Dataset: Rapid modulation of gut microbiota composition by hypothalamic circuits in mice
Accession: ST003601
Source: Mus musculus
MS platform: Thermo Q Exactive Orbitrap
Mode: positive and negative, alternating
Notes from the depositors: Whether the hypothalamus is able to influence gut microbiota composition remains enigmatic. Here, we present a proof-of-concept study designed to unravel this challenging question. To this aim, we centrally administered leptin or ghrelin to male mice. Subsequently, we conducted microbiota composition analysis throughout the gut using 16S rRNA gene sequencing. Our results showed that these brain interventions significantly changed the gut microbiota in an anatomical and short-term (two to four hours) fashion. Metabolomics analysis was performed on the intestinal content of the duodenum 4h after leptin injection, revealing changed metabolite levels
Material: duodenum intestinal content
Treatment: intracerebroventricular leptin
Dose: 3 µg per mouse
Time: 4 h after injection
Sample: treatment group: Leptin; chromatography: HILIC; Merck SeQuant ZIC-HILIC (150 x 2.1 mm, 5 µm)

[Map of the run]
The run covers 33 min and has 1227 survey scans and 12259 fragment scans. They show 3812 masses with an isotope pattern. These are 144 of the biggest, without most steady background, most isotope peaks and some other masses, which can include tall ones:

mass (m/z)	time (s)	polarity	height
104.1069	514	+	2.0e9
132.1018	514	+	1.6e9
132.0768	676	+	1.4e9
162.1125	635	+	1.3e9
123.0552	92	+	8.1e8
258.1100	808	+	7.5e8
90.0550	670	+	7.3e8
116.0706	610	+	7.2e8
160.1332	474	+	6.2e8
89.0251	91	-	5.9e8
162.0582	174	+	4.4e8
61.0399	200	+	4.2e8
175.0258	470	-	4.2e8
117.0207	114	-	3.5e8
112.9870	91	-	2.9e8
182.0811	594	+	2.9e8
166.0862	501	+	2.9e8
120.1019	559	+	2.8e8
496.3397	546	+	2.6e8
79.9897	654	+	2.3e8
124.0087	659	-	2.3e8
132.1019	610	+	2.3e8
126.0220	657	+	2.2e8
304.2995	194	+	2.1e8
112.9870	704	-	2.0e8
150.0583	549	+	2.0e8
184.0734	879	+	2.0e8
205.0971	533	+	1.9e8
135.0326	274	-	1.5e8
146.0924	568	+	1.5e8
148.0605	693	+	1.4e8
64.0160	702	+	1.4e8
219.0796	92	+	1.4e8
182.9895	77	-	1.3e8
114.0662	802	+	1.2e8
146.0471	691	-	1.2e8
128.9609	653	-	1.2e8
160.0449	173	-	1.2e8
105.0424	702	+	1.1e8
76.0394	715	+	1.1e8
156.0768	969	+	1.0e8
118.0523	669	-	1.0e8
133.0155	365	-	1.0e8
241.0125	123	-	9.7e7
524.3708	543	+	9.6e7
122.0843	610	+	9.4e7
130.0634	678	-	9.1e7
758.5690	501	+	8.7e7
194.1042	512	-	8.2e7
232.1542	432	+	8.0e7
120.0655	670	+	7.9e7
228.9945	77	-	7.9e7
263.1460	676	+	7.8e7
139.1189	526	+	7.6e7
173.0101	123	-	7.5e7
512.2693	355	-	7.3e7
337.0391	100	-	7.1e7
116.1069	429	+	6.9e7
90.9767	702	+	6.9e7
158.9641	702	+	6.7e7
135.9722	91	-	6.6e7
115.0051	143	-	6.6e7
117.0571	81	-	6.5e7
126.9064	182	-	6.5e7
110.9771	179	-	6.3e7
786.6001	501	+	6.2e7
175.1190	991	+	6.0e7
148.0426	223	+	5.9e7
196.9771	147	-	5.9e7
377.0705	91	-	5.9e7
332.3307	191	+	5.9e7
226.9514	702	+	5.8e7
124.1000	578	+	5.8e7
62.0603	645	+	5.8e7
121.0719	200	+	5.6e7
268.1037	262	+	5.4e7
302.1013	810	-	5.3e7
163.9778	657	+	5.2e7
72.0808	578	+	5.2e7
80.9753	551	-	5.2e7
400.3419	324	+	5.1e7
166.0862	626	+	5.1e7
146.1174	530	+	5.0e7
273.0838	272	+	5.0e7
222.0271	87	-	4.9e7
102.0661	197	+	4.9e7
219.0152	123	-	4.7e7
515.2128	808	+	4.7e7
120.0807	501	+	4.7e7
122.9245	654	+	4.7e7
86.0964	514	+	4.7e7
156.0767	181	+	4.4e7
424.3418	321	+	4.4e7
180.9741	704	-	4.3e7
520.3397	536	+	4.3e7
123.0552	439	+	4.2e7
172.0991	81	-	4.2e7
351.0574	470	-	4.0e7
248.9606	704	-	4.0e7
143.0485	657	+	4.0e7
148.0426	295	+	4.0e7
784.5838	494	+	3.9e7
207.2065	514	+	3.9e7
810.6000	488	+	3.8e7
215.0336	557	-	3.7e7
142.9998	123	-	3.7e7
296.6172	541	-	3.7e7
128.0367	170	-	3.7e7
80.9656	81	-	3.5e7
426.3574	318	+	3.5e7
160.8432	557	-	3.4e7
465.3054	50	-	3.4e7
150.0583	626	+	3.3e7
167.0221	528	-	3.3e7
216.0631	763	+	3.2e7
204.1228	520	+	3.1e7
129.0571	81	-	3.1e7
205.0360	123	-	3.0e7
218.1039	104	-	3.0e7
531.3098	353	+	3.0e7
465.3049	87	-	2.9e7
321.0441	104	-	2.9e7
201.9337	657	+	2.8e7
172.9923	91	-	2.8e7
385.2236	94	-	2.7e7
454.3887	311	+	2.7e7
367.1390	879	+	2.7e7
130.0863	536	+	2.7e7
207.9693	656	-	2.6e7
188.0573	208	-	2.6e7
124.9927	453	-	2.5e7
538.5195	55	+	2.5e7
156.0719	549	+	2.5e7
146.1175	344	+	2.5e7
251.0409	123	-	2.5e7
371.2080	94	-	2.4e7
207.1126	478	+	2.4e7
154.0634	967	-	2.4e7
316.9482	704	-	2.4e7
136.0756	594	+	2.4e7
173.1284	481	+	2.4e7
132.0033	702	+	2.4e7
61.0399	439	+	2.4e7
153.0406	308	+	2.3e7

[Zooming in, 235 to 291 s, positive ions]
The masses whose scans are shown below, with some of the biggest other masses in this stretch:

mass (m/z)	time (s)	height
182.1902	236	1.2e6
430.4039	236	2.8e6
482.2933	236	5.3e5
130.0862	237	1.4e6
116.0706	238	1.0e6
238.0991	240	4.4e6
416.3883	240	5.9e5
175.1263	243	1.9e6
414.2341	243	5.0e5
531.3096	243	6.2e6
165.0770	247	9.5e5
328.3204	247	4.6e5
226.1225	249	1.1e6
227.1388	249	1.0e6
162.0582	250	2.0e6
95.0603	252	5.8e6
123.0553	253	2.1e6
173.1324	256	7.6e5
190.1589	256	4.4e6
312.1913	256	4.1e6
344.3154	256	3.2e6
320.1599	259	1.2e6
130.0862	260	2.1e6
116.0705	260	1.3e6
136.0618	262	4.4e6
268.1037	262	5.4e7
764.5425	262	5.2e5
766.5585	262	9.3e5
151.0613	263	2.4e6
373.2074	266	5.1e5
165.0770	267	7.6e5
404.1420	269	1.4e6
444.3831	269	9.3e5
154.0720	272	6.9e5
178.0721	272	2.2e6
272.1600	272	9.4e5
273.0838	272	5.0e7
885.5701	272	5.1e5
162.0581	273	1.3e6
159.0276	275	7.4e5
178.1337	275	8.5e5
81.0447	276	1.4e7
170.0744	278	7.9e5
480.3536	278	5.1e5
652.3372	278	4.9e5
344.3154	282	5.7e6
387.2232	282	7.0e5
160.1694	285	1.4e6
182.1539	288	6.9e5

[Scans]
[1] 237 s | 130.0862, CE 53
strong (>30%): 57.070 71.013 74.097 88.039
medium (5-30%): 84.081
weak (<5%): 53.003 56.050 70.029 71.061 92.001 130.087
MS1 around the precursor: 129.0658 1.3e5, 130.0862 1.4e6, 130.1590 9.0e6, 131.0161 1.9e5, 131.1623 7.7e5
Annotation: Ion C6H12NO2+, likely [M+H]+ of C6H11NO2; structure open. Estimated probability 0.91.
Ranked candidates for C6H11NO2 [M+H]+: CC(C)NC(=O)C=CO (in silico): 9%; 3-propoxyprop-2-enamide, CCCOC=CC(N)=O: 3%; 3-hydroxy-N-propylprop-2-enamide, CCCNC(=O)C=CO: 3%; other: 85%
Peaks: m/z 130.087 C6H12NO2+ precursor; m/z 88.039 C3H6NO2+ loss of C3H6; m/z 84.081 C5H10N+ loss of CH2O2; m/z 74.097 C4H12N+ loss of C2O2; m/z 71.013 C3H3O2+ loss of C3H9N; m/z 57.070 C4H9+ loss of C2H3NO2; m/z 53.003 C3HO+

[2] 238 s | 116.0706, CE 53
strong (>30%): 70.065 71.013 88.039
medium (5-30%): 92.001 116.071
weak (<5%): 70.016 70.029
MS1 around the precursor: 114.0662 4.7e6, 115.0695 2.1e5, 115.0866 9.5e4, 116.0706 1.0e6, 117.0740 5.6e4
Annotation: Ion C5H10NO2+, likely [M+H]+ of C5H9NO2; structure open. Estimated probability 0.97.
Peaks: m/z 116.071 C5H10NO2+ precursor; m/z 88.039 C3H6NO2+ loss of C2H4; m/z 71.013 C3H3O2+ loss of C2H7N; m/z 70.065 C4H8N+ loss of CH2O2; m/z 70.029 C3H4NO+ loss of C2H6O

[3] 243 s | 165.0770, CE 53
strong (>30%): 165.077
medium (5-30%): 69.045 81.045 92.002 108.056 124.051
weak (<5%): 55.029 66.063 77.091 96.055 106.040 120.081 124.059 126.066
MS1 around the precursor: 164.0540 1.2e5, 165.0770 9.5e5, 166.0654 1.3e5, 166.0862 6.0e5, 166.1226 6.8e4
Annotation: The ion is C7H9N4O+. Estimated probability 1.00. Class: Imidazopyrimidines.
Peaks: m/z 165.077 C7H9N4O+ precursor; m/z 126.066 C5H8N3O+ loss of C2HN; m/z 124.051 C5H6N3O+ loss of C2H3N; m/z 108.056 C5H6N3+ loss of C2H3NO; m/z 106.040 C5H4N3+ loss of C2H5NO; m/z 96.055 C4H6N3+ loss of C3H3NO; m/z 81.045 C4H5N2+ loss of C3H4N2O; m/z 69.045 C3H5N2+ loss of C4H4N2O; m/z 55.029 C2H3N2+ loss of C5H6N2O

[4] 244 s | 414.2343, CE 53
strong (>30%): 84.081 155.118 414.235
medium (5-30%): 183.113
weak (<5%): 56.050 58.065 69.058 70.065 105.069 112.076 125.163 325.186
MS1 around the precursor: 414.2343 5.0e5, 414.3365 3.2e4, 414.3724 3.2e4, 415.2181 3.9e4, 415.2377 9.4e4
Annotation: Best ion formula, uncertain: C18H32N5O6+. The call may need more than this one scan. Estimated probability 0.58.
Peaks: m/z 414.235 C18H32N5O6+ precursor; m/z 183.113 C9H15N2O2+; m/z 155.118 C8H15N2O+; m/z 112.076 C6H10NO+; m/z 84.081 C5H10N+

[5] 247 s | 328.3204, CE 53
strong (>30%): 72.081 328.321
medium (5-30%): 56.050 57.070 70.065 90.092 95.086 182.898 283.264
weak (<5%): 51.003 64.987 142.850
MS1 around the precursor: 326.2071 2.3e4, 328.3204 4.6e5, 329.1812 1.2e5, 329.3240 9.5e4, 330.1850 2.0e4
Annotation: Ion C20H42NO2+, likely [M+H]+ of C20H41NO2; structure open. Estimated probability 0.97. Class: Fatty Acyls.
Ranked candidates for C20H41NO2 [M+H]+: 2-(dimethylamino)ethyl hexadecanoate, CCCCCCCCCCCCCCCC(=O)OCCN(C)C: 16%; 1-(dimethylamino)ethyl hexadecanoate, CCCCCCCCCCCCCCCC(=O)OC(C)N(C)C: 9%; other: 75%
Peaks: m/z 328.321 C20H42NO2+ precursor; m/z 283.264 C18H35O2+ loss of C2H7N; m/z 95.086 C7H11+; m/z 90.092 C4H12NO+; m/z 72.081 C4H10N+; m/z 70.065 C4H8N+; m/z 57.070 C4H9+; m/z 56.050 C3H6N+

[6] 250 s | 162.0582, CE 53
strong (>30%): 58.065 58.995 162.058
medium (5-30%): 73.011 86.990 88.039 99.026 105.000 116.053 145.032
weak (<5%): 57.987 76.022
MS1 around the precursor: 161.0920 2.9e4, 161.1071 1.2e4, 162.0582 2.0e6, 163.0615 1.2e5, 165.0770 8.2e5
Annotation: The ion is C6H12NO2S+. Estimated probability 1.00. Class: Carboxylic acids and derivatives.
Peaks: m/z 162.058 C6H12NO2S+ precursor; m/z 145.032 C6H9O2S+ loss of NH3; m/z 116.053 C5H10NS+ loss of CH2O2; m/z 105.000 C3H5O2S+ loss of C3H7N; m/z 99.026 C5H7S+ loss of CH5NO2; m/z 88.039 C3H6NO2+ loss of C3H6S; m/z 86.990 C3H3OS+ loss of C3H9NO; m/z 76.022 C2H6NS+ loss of C4H6O2; m/z 73.011 C3H5S+ loss of C3H7NO2; m/z 58.995 C2H3S+ loss of C4H9NO2; m/z 58.065 C3H8N+ loss of C3H4O2S

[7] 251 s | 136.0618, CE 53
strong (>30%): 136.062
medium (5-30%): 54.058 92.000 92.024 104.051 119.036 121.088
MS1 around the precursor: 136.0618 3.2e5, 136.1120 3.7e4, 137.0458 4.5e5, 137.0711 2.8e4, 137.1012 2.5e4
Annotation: The ion is C5H6N5+. Estimated probability 1.00. Class: Imidazopyrimidines.
Peaks: m/z 136.062 C5H6N5+ precursor; m/z 119.036 C5H3N4+ loss of NH3; m/z 92.024 C4H2N3+ loss of CH4N2

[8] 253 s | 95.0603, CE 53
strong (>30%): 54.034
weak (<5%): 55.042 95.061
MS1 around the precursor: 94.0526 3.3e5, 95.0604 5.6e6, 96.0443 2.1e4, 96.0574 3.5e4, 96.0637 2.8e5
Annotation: The ion is C5H7N2+. Estimated probability 1.00.
Peaks: m/z 95.061 C5H7N2+ precursor; m/z 54.034 C3H4N+ loss of C2H3N

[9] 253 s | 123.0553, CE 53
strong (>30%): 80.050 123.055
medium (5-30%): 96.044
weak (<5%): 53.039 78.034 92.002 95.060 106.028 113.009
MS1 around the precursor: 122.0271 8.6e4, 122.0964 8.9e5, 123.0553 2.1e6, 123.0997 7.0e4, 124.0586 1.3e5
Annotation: Nicotinamide, C6H6N2O, [M+H]+, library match (level 2). SMILES NC(=O)c1cccnc1.
Peaks: m/z 123.055 C6H7N2O+ precursor; m/z 106.028 C6H4NO+ loss of NH3; m/z 96.044 C5H6NO+ loss of HCN; m/z 80.050 C5H6N+ loss of HNCO; m/z 78.034 C5H4N+ loss of CH3NO; m/z 53.039 C4H5+ loss of C2H2N2O

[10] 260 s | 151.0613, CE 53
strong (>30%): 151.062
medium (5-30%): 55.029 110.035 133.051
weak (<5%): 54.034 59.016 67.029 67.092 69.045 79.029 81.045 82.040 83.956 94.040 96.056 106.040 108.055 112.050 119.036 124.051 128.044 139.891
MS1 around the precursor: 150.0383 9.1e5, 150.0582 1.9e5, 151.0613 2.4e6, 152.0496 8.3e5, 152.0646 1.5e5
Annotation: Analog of Hypoxanthine (O=c1[nH]cnc2[nH]cnc12); mass difference +14.0157, +CH2. (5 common, 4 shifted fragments) So [M+H]+ of C6H6N4O. Treat the relationship as a lead only.
Peaks: m/z 151.062 C6H7N4O+ precursor; m/z 133.051 C6H5N4+ loss of H2O; m/z 124.051 C5H6N3O+ loss of HCN; m/z 119.036 C5H3N4+ loss of CH4O; m/z 110.035 C4H4N3O+ loss of C2H3N; m/z 108.055 C5H6N3+ loss of HNCO; m/z 106.040 C5H4N3+ loss of CH3NO; m/z 96.056 C4H6N3+ loss of C2HNO; m/z 94.040 C4H4N3+ loss of C2H3NO; m/z 82.040 C3H4N3+ loss of C3H3NO; m/z 81.045 C4H5N2+ loss of C2H2N2O; m/z 79.029 C4H3N2+ loss of C2H4N2O; m/z 69.045 C3H5N2+ loss of C3H2N2O; m/z 67.029 C3H3N2+ loss of C3H4N2O; m/z 55.029 C2H3N2+ loss of C4H4N2O; m/z 54.034 C3H4N+ loss of C3H3N3O

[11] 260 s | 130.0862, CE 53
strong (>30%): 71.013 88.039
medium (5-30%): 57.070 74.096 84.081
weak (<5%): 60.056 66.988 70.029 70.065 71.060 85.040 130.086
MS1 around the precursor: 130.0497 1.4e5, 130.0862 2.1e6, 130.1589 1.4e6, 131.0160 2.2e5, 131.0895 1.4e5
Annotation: Ion C6H12NO2+, likely [M+H]+ of C6H11NO2; structure open. Estimated probability 0.95.
Ranked candidates for C6H11NO2 [M+H]+: CC(C)NC(=O)C=CO (in silico): 9%; 3-propoxyprop-2-enamide, CCCOC=CC(N)=O: 3%; 3-hydroxy-N-propylprop-2-enamide, CCCNC(=O)C=CO: 3%; other: 85%
Peaks: m/z 130.086 C6H12NO2+ precursor; m/z 88.039 C3H6NO2+ loss of C3H6; m/z 84.081 C5H10N+ loss of CH2O2; m/z 74.096 C4H12N+ loss of C2O2; m/z 71.013 C3H3O2+ loss of C3H9N; m/z 57.070 C4H9+ loss of C2H3NO2

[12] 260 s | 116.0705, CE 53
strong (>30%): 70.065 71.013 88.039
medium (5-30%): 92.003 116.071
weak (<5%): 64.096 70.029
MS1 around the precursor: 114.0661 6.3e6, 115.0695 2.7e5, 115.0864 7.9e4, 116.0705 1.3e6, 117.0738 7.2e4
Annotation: Ion C5H10NO2+, likely [M+H]+ of C5H9NO2; structure open. Estimated probability 0.96.
Peaks: m/z 116.071 C5H10NO2+ precursor; m/z 88.039 C3H6NO2+ loss of C2H4; m/z 71.013 C3H3O2+ loss of C2H7N; m/z 70.065 C4H8N+ loss of CH2O2; m/z 70.029 C3H4NO+ loss of C2H6O

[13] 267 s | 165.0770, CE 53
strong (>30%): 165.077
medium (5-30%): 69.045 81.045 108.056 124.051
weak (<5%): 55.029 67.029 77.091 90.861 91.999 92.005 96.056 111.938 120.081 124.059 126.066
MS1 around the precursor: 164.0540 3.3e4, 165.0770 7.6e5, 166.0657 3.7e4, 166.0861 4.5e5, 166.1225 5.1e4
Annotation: The ion is C7H9N4O+. Estimated probability 1.00. Class: Imidazopyrimidines.
Peaks: m/z 165.077 C7H9N4O+ precursor; m/z 126.066 C5H8N3O+ loss of C2HN; m/z 124.051 C5H6N3O+ loss of C2H3N; m/z 108.056 C5H6N3+ loss of C2H3NO; m/z 96.056 C4H6N3+ loss of C3H3NO; m/z 81.045 C4H5N2+ loss of C3H4N2O; m/z 69.045 C3H5N2+ loss of C4H4N2O; m/z 67.029 C3H3N2+ loss of C4H6N2O; m/z 55.029 C2H3N2+ loss of C5H6N2O

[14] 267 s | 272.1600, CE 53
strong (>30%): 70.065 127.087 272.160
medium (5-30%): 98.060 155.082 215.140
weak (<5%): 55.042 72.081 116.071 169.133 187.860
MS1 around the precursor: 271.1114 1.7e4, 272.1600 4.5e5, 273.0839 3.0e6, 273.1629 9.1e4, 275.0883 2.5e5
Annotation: Tentatively Gly-Pro-Val, CC(C)C(NC(=O)C1CCCN1C(=O)CN)C(=O)O or a related isomer (C12H21N3O4, [M+H]+). Estimated probability 0.66.
Peaks: m/z 272.160 C12H22N3O4+ precursor; m/z 215.140 C10H19N2O3+ loss of C2H3NO; m/z 155.082 C7H11N2O2+ loss of C5H11NO2; m/z 127.087 C6H11N2O+ loss of C6H11NO3; m/z 98.060 C5H8NO+ loss of C7H14N2O3; m/z 72.081 C4H10N+; m/z 70.065 C4H8N+

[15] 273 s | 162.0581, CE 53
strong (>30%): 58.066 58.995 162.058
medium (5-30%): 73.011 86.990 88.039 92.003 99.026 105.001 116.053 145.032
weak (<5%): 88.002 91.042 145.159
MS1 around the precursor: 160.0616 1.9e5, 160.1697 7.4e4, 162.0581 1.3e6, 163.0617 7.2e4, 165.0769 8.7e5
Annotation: Ion C6H12NO2S+, likely [M+H]+ of C6H11NO2S; structure open. Estimated probability 0.99. Class: Carboxylic acids and derivatives.
Ranked candidates for C6H11NO2S [M+H]+: CC1(C)NC(C(=O)O)CS1: 29%; 2-ethyl-1,3-thiazolidine-4-carboxylic acid, CCC1NC(C(=O)O)CS1: 24%; 6-methylthiomorpholine-3-carboxylic acid, CC1CNC(C(=O)O)CS1: 4%; other: 43%
Peaks: m/z 162.058 C6H12NO2S+ precursor; m/z 145.032 C6H9O2S+ loss of NH3; m/z 116.053 C5H10NS+ loss of CH2O2; m/z 105.001 C3H5O2S+ loss of C3H7N; m/z 99.026 C5H7S+ loss of CH5NO2; m/z 88.039 C3H6NO2+ loss of C3H6S; m/z 86.990 C3H3OS+ loss of C3H9NO; m/z 73.011 C3H5S+ loss of C3H7NO2; m/z 58.995 C2H3S+ loss of C4H9NO2; m/z 58.066 C3H8N+ loss of C3H4O2S

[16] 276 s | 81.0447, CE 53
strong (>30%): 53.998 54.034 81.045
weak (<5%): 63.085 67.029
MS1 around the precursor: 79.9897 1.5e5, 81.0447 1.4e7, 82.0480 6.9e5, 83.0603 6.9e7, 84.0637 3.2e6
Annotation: The ion is C4H5N2+. May be an in-source fragment. Estimated probability 0.99.
Peaks: m/z 81.045 C4H5N2+ precursor; m/z 54.034 C3H4N+ loss of HCN

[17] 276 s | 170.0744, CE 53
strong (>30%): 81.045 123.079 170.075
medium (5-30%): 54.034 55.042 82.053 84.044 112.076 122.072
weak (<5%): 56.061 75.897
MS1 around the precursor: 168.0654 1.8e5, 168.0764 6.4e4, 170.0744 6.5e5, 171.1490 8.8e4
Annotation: [M+H]+ of C7H11N3S; best candidate, uncertain: 2-methyl-5-(methylsulfanylmethyl)pyrimidin-4-amine, CSCc1cnc(C)nc1N. Estimated probability 0.53. Class: Diazines.
Ranked candidates for C7H11N3S [M+H]+: 2-methyl-5-(methylsulfanylmethyl)pyrimidin-4-amine, CSCc1cnc(C)nc1N: 53%; 6-methyl-2-(methylsulfanylmethyl)pyrimidin-4-amine, CSCc1nc(C)cc(N)n1: 6%; other: 41%
Peaks: m/z 170.075 C7H12N3S+ precursor; m/z 123.079 C6H9N3+•; m/z 122.072 C6H8N3+ loss of CH4S; m/z 81.045 C4H5N2+ loss of C3H7NS; m/z 54.034 C3H4N+ loss of C4H8N2S

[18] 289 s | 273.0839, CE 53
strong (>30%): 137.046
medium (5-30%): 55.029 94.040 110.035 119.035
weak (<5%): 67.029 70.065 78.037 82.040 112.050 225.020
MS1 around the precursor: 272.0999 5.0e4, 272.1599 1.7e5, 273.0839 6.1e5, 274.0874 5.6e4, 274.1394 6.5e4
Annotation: The ion is C10H9N8O2+. Estimated probability 0.98. Class: Imidazopyrimidines.
Peaks: m/z 137.046 C5H5N4O+ loss of C5H4N4O; m/z 119.035 C5H3N4+ loss of C5H6N4O2; m/z 110.035 C4H4N3O+ loss of C6H5N5O; m/z 94.040 C4H4N3+ loss of C6H5N5O2; m/z 82.040 C3H4N3+ loss of C7H5N5O2; m/z 55.029 C2H3N2+

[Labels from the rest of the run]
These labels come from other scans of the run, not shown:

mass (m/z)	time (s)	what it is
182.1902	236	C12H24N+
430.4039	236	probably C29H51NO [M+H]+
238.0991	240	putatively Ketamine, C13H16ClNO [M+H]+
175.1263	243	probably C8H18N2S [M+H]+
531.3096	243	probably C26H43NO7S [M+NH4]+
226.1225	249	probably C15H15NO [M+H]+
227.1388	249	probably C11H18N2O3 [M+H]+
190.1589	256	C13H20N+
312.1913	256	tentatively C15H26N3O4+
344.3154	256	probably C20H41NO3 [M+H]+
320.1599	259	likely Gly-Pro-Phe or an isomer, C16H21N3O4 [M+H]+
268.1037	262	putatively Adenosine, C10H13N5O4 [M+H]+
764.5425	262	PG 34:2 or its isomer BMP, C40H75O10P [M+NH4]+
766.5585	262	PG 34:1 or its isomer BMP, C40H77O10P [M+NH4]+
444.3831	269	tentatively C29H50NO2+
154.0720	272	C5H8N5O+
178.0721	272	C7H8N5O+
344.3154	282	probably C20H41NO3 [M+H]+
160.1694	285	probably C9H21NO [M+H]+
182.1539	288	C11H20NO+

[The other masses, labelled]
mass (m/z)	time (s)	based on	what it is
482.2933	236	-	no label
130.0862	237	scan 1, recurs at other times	probably C6H11NO2 [M+H]+ (perhaps background, or a peak's tail)
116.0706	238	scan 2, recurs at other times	probably C5H9NO2 [M+H]+ (perhaps background, or a peak's tail)
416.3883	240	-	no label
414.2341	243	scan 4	tentatively C18H32N5O6+
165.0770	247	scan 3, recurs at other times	C7H9N4O+ (perhaps background, or a peak's tail)
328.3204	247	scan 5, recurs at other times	probably C20H41NO2 [M+H]+ (perhaps background, or a peak's tail)
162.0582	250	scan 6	C6H12NO2S+
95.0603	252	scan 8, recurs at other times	C5H7N2+ (perhaps background, or a peak's tail)
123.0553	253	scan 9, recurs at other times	putatively Nicotinamide, C6H6N2O [M+H]+ (perhaps background, or a peak's tail)
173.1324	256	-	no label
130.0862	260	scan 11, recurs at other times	probably C6H11NO2 [M+H]+ (perhaps background, or a peak's tail)
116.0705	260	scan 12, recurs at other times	probably C5H9NO2 [M+H]+ (perhaps background, or a peak's tail)
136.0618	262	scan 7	C5H6N5+
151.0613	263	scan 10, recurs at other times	probably C6H6N4O [M+H]+ (perhaps background, or a peak's tail)
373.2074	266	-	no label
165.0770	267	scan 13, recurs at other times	C7H9N4O+ (perhaps background, or a peak's tail)
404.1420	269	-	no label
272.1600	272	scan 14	tentatively Gly-Pro-Val or an isomer, C12H21N3O4 [M+H]+
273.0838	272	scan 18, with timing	probably [2M+H]+ of the molecule that gives 154.0720 (C5H4N4O)
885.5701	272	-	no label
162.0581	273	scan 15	probably C6H11NO2S [M+H]+
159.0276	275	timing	probably [M+Na]+ of the molecule that gives 154.0720 (C5H4N4O)
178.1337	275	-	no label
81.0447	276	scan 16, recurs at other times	C4H5N2+ (perhaps background, or a peak's tail)
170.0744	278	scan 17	tentatively 2-methyl-5-(methylsulfanylmethyl)pyrimidin-4-amine, C7H11N3S [M+H]+
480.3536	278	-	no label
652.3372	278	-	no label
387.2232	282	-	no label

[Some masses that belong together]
- At 272 s, 3 masses probably come from one molecule, C5H4N4O: 154.0720 [M+NH4]+, 159.0276 [M+Na]+ and 273.0838 [2M+H]+.